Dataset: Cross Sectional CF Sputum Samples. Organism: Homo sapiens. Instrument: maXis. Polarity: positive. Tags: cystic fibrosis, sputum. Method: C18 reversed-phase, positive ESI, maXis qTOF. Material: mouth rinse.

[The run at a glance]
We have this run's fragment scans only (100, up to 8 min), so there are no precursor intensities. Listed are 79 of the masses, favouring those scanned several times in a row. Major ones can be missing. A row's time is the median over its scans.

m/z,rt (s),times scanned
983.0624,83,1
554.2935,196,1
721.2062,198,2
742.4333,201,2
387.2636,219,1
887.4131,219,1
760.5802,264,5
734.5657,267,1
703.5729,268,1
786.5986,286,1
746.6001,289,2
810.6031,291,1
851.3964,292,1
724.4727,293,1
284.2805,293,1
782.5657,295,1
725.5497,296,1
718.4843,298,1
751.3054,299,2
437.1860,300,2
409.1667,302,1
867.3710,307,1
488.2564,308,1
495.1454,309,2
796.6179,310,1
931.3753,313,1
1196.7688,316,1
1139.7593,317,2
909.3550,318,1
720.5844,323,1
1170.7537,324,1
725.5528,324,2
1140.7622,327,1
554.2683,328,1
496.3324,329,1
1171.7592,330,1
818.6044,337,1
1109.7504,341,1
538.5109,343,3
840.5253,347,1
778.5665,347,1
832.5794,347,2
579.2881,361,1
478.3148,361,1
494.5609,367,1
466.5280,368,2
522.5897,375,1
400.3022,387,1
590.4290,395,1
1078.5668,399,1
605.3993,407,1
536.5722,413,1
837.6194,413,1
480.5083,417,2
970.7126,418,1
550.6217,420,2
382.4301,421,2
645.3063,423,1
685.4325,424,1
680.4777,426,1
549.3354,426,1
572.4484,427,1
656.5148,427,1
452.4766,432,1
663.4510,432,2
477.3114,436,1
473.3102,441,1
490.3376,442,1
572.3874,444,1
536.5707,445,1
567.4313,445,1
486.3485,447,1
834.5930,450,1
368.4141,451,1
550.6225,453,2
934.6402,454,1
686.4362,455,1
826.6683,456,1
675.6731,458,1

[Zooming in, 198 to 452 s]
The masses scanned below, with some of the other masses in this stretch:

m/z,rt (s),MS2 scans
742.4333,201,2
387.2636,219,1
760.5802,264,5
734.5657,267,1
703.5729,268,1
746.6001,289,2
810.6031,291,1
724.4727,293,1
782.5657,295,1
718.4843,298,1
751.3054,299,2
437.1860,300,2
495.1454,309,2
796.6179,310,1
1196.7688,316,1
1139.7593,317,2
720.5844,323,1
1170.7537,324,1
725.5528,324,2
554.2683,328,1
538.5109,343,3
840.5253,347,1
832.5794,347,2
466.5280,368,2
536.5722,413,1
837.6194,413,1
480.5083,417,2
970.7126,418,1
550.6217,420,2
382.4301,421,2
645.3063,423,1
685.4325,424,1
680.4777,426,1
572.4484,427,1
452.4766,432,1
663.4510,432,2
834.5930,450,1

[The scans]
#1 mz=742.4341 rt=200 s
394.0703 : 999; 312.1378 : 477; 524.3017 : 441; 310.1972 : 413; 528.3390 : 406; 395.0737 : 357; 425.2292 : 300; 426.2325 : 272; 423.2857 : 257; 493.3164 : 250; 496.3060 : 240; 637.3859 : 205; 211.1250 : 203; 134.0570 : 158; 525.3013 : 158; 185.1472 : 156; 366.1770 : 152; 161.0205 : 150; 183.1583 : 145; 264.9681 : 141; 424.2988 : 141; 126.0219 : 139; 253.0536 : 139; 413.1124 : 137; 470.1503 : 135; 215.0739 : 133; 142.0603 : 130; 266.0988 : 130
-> Small ions: 142.0603 C5H8N3O2+. No formula scored well. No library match.

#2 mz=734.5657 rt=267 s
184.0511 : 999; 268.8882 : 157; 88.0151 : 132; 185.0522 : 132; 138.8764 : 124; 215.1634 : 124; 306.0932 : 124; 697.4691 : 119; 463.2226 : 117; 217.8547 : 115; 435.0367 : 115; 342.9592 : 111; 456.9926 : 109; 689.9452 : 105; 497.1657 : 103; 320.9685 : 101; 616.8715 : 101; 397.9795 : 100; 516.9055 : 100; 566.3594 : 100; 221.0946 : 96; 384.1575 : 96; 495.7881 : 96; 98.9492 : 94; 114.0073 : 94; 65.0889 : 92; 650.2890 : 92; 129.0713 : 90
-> Best ion formula, uncertain: C40H81NO8P+.

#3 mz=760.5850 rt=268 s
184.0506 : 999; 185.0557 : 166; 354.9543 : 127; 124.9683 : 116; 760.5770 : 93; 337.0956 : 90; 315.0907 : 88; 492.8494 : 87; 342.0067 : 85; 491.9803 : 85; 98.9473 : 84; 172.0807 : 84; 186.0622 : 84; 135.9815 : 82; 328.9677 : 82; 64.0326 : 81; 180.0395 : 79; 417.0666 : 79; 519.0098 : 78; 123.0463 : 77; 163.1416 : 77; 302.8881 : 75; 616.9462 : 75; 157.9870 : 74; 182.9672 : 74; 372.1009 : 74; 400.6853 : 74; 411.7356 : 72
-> Best ion formula, uncertain: C42H83NO8P+. This scan alone may not settle the call.

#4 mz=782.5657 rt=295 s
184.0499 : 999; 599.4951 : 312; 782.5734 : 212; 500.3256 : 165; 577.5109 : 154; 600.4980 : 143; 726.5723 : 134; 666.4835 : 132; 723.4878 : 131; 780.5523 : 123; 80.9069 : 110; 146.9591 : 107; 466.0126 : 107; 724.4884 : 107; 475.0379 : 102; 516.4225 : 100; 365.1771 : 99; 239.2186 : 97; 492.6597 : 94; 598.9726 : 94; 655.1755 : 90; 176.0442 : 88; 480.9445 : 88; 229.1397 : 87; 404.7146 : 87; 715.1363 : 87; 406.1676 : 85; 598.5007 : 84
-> Tentatively the lipid PC O-34:2;O (C42H82NO8P, [M+Na]+).
Peaks: 176.0442 C4H12NNaO3P+; 229.1397 C10H22NaO4+; 666.4835 C36H70NNaO6P+; 724.4884 C38H72NNaO8P+ loss of C4H10; 726.5723 C40H82NNaO6P+ loss of C2O2; 782.5734 precursor

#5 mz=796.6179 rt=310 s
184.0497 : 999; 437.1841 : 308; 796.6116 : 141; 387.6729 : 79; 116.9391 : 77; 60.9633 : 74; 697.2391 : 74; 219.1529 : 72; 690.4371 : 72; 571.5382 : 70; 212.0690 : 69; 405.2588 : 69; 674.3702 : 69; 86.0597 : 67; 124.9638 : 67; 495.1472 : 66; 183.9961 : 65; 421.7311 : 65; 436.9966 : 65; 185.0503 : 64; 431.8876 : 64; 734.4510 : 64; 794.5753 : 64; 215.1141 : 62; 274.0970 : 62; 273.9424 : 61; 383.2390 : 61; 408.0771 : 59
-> Small ions: 86.0597 C4H8NO+. No formula scored well. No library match.

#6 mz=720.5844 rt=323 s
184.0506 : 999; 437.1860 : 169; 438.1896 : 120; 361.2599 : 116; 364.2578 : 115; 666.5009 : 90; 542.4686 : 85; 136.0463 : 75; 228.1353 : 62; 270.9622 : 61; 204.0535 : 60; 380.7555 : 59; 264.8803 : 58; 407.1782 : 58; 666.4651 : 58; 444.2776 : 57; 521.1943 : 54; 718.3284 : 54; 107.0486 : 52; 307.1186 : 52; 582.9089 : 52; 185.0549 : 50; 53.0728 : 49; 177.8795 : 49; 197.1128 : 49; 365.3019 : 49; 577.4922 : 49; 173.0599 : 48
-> Best ion formula, uncertain: C40H83NO7P+. This scan alone may not settle the call.
Peaks: 107.0486 C7H7O+; 173.0599 C11H9O2+; 228.1353 C8H23NO4P+; 542.4686 C32H65NO3P+; 577.4922 C33H70O5P+

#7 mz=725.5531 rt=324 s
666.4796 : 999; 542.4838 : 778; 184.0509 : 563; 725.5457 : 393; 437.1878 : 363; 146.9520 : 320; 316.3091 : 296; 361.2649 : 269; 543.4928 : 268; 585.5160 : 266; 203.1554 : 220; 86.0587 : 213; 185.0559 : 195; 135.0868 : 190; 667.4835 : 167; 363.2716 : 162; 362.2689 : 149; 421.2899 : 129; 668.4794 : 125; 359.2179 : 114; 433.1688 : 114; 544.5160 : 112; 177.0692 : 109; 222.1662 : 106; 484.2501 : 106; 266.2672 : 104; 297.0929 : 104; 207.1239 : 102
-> Tentatively the lipid SM 34:1;O2 (C39H79N2O6P, [M+Na]+).
Peaks: 177.0692 C14H9+; 666.4796 C36H70NNaO6P+ loss of C3H9N

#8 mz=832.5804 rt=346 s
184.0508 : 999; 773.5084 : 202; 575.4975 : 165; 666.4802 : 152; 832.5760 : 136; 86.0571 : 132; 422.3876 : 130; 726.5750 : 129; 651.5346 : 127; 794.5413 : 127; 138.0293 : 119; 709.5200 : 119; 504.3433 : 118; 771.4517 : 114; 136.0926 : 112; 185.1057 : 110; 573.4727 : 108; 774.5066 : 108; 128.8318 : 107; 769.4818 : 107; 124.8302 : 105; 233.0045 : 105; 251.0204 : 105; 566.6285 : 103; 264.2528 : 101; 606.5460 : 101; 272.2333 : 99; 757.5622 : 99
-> Neutral losses: C3H9N to 773.5084. Small ions: 138.0293 C5H4N3O2+. No formula scored well. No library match.

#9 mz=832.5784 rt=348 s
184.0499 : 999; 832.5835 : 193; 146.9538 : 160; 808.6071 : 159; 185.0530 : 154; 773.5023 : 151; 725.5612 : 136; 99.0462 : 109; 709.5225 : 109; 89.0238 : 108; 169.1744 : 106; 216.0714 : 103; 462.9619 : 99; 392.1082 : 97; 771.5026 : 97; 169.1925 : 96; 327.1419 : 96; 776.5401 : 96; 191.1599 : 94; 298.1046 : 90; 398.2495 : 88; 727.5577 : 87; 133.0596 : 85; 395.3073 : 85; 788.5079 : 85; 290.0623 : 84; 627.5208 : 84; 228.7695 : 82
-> Neutral losses: C3H9N to 773.5023. Small ions: 89.0238 C3H5O3+. No formula scored well. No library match.

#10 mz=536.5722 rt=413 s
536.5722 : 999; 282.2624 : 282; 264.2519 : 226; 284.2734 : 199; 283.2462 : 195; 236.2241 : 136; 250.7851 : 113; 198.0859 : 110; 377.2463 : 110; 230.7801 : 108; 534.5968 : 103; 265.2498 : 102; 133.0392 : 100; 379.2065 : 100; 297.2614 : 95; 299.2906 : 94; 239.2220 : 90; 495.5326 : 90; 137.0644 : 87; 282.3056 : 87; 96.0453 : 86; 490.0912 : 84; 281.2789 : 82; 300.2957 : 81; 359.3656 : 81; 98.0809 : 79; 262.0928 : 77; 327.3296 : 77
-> Small ions: 96.0453 C5H6NO+. No formula scored well. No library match.

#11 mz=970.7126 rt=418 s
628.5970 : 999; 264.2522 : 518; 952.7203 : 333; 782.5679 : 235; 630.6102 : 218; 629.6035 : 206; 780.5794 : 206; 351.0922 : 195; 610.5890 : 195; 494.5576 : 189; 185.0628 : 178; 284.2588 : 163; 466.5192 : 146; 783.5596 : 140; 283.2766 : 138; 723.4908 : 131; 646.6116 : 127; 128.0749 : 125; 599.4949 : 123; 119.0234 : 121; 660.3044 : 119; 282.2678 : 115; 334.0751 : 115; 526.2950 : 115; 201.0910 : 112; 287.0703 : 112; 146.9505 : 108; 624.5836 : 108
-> Tentatively the lipid Hex2Cer 42:3;O2 (C54H99NO13, [M+H]+).
Peaks: 201.0910 C13H13O2+; 284.2588 C17H34NO2+; 287.0703 C19H11O3+; 334.0751 C12H16NO10+; 351.0922 C13H19O11+; 599.4949 C38H65NO4+•; 624.5836 C43H76O2+•; 629.6035 C39H81O5+; 646.6116 C42H80NO3+; 723.4908 C37H71O13+; 780.5794 C41H82NO12+; 783.5596 C44H79O11+

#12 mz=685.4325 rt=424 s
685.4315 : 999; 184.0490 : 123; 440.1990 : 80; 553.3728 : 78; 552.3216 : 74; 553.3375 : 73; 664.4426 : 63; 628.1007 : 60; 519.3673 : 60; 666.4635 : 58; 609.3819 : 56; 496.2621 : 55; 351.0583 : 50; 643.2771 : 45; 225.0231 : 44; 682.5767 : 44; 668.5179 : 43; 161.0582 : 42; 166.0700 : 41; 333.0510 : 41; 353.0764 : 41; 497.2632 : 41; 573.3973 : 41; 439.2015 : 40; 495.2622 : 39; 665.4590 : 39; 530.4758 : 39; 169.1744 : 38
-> Best ion formula, uncertain: C42H63NaO4P+. This ion alone may not settle the call.

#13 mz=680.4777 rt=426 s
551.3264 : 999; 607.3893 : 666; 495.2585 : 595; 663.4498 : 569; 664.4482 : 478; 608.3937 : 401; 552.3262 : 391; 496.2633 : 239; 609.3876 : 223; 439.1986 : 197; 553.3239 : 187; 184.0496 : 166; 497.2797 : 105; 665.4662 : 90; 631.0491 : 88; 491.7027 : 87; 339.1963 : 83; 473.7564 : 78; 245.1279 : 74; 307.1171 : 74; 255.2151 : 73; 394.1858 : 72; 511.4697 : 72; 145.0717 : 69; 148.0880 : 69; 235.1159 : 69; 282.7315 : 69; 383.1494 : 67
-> Best ion formula, uncertain: C42H67NO4P+. Class: Organic phosphoric acids and derivatives.
Peaks: 497.2797 C30H42O4P+; 551.3264 C34H48O4P+; 552.3262 C33H47NO4P+; 607.3893 C38H56O4P+ loss of C4H11N; 663.4498 C42H64O4P+ loss of NH3; 664.4482 C41H63NO4P+ loss of CH4

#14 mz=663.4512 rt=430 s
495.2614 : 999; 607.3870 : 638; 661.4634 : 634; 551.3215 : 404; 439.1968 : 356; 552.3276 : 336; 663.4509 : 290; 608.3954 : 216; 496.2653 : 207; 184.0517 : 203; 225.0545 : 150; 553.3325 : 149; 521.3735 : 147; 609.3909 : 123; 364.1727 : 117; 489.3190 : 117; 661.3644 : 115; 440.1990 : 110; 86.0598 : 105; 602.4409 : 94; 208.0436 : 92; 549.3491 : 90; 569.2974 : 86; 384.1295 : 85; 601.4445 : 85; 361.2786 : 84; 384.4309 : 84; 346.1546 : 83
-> The ion is C42H64O4P+.

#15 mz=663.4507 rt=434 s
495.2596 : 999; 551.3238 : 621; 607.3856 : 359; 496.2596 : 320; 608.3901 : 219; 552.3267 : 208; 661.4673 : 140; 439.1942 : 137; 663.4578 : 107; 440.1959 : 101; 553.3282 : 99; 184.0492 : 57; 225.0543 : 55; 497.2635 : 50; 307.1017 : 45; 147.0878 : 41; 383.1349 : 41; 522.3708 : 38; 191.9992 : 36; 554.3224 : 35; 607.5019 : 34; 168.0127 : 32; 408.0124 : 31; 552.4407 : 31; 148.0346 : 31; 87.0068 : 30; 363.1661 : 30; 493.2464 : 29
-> The ion is C42H64O4P+. This scan alone may not settle the call. Some main peaks are unassigned, so the spectrum may be mixed.

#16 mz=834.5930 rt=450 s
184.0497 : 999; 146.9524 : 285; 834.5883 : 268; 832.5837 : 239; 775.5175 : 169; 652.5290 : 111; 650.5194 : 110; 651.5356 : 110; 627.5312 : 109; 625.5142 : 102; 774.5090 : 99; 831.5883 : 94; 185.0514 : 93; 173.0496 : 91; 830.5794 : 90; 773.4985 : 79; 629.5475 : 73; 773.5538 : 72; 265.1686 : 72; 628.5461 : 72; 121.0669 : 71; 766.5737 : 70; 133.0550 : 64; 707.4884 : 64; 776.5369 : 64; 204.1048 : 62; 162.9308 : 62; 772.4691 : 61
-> Best ion formula, uncertain: C44H84NO13+. This scan alone may not settle the call.

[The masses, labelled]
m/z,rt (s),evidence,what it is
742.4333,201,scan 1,unknown
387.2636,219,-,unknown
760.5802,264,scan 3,tentatively C42H83NO8P+
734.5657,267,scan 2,tentatively C40H81NO8P+
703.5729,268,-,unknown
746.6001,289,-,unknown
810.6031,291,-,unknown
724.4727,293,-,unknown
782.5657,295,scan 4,"tentatively PC O-34:2;O, C42H82NO8P [M+Na]+"
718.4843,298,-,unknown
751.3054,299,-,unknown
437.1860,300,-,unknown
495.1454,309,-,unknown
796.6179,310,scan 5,unknown
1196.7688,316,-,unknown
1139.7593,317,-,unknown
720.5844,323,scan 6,tentatively C40H83NO7P+
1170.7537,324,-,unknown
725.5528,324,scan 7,"tentatively SM 34:1;O2, C39H79N2O6P [M+Na]+"
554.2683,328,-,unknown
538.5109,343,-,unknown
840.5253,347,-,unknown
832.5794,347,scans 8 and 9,unknown
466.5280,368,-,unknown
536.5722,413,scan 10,unknown
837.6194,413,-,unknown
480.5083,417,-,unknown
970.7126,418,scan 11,"tentatively Hex2Cer 42:3;O2, C54H99NO13 [M+H]+"
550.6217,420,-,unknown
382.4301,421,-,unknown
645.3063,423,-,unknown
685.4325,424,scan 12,tentatively C42H63NaO4P+
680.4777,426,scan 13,tentatively C42H67NO4P+
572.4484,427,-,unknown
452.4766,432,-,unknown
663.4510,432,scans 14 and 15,probably C42H64O4P+
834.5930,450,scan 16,tentatively C44H84NO13+